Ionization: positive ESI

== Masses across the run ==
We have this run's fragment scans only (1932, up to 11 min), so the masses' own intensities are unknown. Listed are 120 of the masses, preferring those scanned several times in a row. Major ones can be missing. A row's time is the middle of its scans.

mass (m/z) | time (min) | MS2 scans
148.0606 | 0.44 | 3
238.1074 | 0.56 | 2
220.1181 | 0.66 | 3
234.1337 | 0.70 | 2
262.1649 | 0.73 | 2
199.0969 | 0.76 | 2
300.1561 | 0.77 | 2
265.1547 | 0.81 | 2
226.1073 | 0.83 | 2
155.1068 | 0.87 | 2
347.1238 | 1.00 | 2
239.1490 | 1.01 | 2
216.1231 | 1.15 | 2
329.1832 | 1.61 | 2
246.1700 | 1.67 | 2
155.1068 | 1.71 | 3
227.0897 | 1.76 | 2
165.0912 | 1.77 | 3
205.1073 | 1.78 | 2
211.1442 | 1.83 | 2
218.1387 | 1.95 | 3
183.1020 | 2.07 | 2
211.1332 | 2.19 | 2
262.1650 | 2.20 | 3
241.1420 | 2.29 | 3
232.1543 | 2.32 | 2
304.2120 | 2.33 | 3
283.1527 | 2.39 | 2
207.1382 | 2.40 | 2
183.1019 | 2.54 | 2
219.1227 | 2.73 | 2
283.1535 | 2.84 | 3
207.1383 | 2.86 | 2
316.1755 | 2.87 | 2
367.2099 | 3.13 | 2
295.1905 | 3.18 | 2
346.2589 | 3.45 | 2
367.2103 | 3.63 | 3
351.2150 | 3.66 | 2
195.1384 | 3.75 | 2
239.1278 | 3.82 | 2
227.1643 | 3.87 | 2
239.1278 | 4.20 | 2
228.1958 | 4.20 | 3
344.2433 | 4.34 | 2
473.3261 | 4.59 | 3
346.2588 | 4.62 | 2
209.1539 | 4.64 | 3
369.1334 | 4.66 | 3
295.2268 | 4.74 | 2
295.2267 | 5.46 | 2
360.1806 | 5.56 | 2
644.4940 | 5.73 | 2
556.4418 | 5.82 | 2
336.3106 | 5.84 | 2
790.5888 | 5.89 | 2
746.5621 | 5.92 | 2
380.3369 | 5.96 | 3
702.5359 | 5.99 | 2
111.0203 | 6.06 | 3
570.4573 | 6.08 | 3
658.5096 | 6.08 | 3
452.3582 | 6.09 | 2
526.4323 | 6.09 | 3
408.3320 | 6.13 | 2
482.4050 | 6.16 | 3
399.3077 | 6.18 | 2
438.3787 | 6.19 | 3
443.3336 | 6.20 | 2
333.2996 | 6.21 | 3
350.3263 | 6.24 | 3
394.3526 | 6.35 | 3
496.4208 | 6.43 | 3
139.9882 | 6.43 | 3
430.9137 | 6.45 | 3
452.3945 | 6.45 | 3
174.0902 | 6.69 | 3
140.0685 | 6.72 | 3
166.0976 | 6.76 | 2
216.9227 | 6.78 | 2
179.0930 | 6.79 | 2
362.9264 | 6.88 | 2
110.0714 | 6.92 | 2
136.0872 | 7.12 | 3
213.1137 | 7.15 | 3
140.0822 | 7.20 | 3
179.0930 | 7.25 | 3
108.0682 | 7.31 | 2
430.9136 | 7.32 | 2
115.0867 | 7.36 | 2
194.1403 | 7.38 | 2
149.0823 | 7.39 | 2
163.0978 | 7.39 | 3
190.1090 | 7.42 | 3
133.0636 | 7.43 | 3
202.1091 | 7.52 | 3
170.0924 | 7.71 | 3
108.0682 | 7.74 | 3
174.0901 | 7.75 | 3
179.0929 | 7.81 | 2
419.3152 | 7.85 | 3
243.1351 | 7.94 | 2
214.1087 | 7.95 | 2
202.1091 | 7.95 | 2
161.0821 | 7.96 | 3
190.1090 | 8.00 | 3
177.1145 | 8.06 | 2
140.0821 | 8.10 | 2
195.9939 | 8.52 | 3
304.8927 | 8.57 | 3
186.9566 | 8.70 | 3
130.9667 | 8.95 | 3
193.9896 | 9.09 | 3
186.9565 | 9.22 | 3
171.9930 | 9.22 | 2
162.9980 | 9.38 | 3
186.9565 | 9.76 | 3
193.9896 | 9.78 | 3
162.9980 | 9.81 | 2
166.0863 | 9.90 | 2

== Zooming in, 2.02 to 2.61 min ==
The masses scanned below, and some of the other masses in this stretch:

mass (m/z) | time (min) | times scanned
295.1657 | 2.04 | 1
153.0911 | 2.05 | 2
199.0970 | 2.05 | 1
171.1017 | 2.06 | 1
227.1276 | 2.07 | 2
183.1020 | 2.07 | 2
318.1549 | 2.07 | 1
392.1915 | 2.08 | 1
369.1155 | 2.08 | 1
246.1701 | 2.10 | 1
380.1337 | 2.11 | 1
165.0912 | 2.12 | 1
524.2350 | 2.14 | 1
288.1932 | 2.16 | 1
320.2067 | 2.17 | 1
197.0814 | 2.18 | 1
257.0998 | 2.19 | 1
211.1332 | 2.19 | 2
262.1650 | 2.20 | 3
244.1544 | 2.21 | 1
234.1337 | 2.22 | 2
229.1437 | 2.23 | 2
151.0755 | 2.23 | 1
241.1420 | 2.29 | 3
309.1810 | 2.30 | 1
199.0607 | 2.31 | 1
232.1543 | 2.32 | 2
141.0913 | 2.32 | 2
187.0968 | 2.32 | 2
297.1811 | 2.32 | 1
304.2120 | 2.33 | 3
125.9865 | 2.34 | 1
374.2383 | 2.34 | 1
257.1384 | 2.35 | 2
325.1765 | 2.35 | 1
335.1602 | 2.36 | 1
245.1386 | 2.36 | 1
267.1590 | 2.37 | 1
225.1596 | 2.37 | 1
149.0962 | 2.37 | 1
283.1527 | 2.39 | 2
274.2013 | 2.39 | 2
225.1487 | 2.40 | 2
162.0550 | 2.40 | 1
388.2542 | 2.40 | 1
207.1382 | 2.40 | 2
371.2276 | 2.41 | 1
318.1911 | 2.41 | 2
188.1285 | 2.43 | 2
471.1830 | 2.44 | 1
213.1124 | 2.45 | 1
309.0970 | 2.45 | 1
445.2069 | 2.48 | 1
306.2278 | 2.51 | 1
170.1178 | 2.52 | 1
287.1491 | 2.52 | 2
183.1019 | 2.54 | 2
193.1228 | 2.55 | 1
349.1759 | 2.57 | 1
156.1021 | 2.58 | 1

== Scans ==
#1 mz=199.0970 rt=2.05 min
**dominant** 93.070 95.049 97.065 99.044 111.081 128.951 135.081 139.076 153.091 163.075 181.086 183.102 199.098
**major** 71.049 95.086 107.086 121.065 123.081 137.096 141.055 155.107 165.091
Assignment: Peaks explained: 135.081 C9H11O+, 111.081 C7H11O+, 99.044 C5H7O2+, 93.070 C7H9+. Composition C10H15O4+; not identified further.

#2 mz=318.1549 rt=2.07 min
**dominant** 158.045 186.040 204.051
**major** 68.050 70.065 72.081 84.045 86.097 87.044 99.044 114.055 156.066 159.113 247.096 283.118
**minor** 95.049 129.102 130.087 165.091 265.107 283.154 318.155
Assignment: Composition C14H24NO7+; not identified further.

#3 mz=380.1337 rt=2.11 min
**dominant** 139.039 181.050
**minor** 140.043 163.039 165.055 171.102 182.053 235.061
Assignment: Ion C18H22NO8+, likely [M+NH4]+ of C18H18O8; structure open.

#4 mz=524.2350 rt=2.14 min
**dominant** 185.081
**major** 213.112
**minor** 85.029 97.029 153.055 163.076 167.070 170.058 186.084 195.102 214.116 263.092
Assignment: Ion C22H38NO13+, likely [M+NH4]+ of C22H34O13; structure open.

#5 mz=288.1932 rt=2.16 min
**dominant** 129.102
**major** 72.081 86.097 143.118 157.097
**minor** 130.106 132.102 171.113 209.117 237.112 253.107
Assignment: Fragments: 157.097 C7H13N2O2+, 143.118 C7H15N2O+, 132.102 C6H14NO2+, 129.102 C6H13N2O+, 86.097 C5H12N+, 72.081 C4H10N+. Ion C13H26N3O4+, likely [M+H]+ of C13H25N3O4; structure open. Class: Carboxylic acids and derivatives.
Candidates for C13H25N3O4 [M+H]+, with the chance of each: Gly-Val-Leu, CC(C)CC(NC(=O)C(NC(=O)CN)C(C)C)C(=O)O: 32%; Gly-Val-Ile, CCC(C)C(NC(=O)C(NC(=O)CN)C(C)C)C(=O)O: 7%; something else: 61%

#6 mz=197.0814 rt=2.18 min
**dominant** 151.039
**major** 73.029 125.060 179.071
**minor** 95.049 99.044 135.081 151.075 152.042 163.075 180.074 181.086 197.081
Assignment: Composition C10H13O4+; not identified further. Class: Organooxygen compounds.

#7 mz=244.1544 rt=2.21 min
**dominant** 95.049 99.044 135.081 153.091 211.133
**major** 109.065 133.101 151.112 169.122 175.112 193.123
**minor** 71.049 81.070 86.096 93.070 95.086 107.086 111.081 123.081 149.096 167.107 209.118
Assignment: Peaks explained: 169.122 C10H17O2+, 153.091 C9H13O2+, 135.081 C9H11O+, 109.065 C7H9O+, 99.044 C5H7O2+, 95.049 C6H7O+. Composition C12H22NO4+; not identified further.

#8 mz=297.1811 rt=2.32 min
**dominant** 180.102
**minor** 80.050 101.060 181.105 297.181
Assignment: Ion formula probably C15H25N2O4+. This ion alone may not settle the call.

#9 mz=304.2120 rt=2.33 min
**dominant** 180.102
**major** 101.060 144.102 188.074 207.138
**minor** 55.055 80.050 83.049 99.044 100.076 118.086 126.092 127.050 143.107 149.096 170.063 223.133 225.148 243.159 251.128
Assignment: Composition C15H30NO5+; not identified further. A better scan would help confirm this. Some main peaks are unassigned, so the spectrum may be mixed.

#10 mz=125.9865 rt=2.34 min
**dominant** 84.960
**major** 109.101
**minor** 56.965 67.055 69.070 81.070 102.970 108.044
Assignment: Likely calcium adduct ion: CaC3H4NO2+.

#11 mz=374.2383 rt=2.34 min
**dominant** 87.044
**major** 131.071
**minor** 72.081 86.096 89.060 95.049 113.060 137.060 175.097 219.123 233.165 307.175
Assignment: By mass alone: 131.071 C6H11O3+, 113.060 C6H9O2+, 89.060 C4H9O2+, 87.044 C4H7O2+, 86.096 C5H12N+.

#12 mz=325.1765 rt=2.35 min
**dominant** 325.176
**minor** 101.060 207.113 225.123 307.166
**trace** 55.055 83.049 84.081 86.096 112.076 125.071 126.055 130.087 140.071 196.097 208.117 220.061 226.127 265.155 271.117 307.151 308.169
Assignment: Losses from the precursor: H2O to 307.166. Ion formula probably C16H25N2O5+.

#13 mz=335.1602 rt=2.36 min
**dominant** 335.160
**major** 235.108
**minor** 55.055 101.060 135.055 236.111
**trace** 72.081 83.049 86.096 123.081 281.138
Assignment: Ion C17H23N2O5+, likely [M+H]+ of C17H22N2O5; structure open. A better scan would help confirm this.

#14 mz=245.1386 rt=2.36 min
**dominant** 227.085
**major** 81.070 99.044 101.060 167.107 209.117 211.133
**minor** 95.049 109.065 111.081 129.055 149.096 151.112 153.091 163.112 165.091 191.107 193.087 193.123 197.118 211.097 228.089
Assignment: Losses from the precursor: 2 H2O to 209.117, 3 H2O to 191.107. Ion formula probably C12H21O5+. A better scan would help confirm this.

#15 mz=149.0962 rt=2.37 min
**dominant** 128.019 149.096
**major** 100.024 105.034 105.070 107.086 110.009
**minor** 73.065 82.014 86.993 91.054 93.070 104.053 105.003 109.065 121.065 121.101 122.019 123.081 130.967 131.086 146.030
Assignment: Losses from the precursor: H2O to 131.086, CO to 121.101, C2H2O to 107.086. Fragment formulas: 107.086 C8H11+, 105.070 C8H9+, 105.034 C7H5O+, 93.070 C7H9+. Composition C10H13O+; not identified further.

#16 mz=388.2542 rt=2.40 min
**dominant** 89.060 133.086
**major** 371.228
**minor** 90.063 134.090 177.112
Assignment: Losses from the precursor: NH3 to 371.228. [M+NH4]+ of C16H34O9, probably Octaethylene glycol, OCCOCCOCCOCCOCCOCCOCCOCCO. Class: Organooxygen compounds.
Candidates for C16H34O9 [M+NH4]+, with the chance of each: Octaethylene glycol, OCCOCCOCCOCCOCCOCCOCCOCCO: 90%; something else: 10%

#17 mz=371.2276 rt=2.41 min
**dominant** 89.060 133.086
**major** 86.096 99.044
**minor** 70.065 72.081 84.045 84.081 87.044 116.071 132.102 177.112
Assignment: Elutes with scan 16, and the two masses fit one molecule, C16H34O9, as [M+NH4]+ there and [M+H]+ here. Going by this scan only: By mass alone: 133.086 C6H13O3+, 132.102 C6H14NO2+, 99.044 C5H7O2+, 89.060 C4H9O2+, 86.096 C5H12N+. Commonly read as 133.086 (polyethylene glycol unit), 89.060 (polyethylene glycol unit), 86.096 (leucine or isoleucine immonium), though other structures fit.

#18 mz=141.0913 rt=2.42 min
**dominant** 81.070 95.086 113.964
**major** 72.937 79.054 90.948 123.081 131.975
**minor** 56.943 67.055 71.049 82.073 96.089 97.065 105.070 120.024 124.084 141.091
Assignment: Losses from the precursor: H2O to 123.081, 2 H2O to 105.070, CH2O2 to 95.086, C2H4O2 to 81.070. Assigned ions: 123.081 C8H11O+, 105.070 C8H9+, 95.086 C7H11+, 81.070 C6H9+, 79.054 C6H7+, 67.055 C5H7+. Composition C8H13O2+; not identified further.

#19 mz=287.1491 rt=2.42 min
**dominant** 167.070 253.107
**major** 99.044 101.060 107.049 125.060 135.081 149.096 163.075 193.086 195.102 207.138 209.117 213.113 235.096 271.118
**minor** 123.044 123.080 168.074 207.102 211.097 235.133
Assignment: Ion C14H23O6+, likely [M+H]+ of C14H22O6; structure open.

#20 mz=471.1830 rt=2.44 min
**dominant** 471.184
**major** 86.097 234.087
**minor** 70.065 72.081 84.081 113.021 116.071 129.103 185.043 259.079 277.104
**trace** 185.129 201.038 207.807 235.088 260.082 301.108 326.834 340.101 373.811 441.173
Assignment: By mass alone: 129.103 C6H13N2O+, 86.097 C5H12N+, 84.081 C5H10N+, 72.081 C4H10N+, 70.065 C4H8N+. Commonly read as 86.097 (leucine or isoleucine immonium), 84.081 (lysine or pipecolate immonium), 70.065 (proline immonium), though other structures fit.

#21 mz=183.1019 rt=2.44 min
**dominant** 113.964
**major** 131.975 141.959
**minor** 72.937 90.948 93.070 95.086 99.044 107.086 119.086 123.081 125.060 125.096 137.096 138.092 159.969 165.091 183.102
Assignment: Reads as inorganic or metal-containing ion.

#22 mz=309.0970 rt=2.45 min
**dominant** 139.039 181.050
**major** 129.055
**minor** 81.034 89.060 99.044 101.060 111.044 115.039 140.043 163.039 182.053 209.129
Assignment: Fragments: 181.050 C9H9O4+, 139.039 C7H7O3+, 129.055 C6H9O3+. Ion formula probably C15H17O7+.

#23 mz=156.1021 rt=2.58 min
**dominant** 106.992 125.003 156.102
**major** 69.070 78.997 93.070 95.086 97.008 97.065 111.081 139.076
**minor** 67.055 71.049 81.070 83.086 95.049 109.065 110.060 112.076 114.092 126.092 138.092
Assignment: Losses from the precursor: NH3 to 139.076, H2O to 138.092, CH3NO to 111.081, C2H6O to 110.060. Ion C8H14NO2+, likely [M+H]+ of C8H13NO2; structure open.

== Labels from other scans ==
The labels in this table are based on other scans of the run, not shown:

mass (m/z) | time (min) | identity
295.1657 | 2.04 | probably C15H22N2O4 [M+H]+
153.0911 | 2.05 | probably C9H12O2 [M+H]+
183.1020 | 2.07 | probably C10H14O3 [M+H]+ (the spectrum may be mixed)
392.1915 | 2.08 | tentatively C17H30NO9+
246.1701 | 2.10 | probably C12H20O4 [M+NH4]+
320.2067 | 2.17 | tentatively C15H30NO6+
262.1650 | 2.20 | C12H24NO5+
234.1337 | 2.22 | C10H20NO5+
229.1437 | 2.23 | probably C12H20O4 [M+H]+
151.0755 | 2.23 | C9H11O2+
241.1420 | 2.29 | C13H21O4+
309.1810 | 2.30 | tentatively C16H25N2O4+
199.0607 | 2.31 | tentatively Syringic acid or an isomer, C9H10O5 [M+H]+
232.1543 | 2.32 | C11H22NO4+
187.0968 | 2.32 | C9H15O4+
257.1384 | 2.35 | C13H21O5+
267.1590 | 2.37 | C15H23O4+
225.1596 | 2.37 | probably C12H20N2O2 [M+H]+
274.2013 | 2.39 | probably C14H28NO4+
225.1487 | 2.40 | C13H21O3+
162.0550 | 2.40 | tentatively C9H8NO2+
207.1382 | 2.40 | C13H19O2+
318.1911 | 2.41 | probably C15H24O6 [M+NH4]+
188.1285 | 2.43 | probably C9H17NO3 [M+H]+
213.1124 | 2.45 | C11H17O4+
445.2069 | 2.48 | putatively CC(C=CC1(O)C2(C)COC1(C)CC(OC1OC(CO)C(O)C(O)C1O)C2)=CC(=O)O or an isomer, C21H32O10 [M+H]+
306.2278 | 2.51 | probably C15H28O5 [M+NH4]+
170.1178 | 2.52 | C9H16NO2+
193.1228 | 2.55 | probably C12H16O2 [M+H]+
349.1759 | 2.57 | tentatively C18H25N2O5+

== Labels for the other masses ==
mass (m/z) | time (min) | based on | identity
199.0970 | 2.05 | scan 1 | C10H15O4+
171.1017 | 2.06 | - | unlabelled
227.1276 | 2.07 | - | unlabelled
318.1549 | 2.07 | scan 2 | C14H24NO7+
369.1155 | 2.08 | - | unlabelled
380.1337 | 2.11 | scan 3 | probably C18H18O8 [M+NH4]+
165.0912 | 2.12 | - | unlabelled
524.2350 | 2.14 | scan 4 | probably C22H34O13 [M+NH4]+
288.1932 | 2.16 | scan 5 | probably C13H25N3O4 [M+H]+
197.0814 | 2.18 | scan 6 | C10H13O4+
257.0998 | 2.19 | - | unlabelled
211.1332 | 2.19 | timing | probably [M+H-H2O]+ of the molecule that gives 229.1437 (C12H20O4)
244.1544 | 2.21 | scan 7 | C12H22NO4+
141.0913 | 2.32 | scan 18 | C8H13O2+
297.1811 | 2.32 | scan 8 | tentatively C15H25N2O4+
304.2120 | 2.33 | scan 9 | probably C15H30NO5+ (the spectrum may be mixed)
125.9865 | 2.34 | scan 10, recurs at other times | probably a calcium adduct ion (perhaps background, or a peak's tail)
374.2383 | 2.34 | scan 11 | unlabelled
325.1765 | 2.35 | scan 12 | tentatively C16H25N2O5+
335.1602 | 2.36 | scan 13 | probably C17H22N2O5 [M+H]+
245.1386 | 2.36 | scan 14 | tentatively C12H21O5+
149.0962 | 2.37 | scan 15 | probably C10H13O+
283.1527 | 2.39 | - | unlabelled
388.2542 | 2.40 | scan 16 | likely Octaethylene glycol, C16H34O9 [M+NH4]+, usually a lab contaminant
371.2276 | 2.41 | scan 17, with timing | probably [M+H]+ of the molecule that gives 388.2542 (likely Octaethylene glycol), usually a lab contaminant
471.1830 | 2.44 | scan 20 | unlabelled
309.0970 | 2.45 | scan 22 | tentatively C15H17O7+
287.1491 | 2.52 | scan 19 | probably C14H22O6 [M+H]+
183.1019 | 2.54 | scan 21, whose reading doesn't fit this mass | unlabelled
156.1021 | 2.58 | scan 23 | probably C8H13NO2 [M+H]+

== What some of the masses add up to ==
- At 2.23 min, 2 masses probably come from one molecule, C12H20O4: 229.1437 [M+H]+ and 211.1332 [M+H-H2O]+.
- At 2.40 min, 2 masses probably come from one molecule, likely Octaethylene glycol (C16H34O9), usually a lab contaminant: 388.2542 [M+NH4]+ and 371.2276 [M+H]+.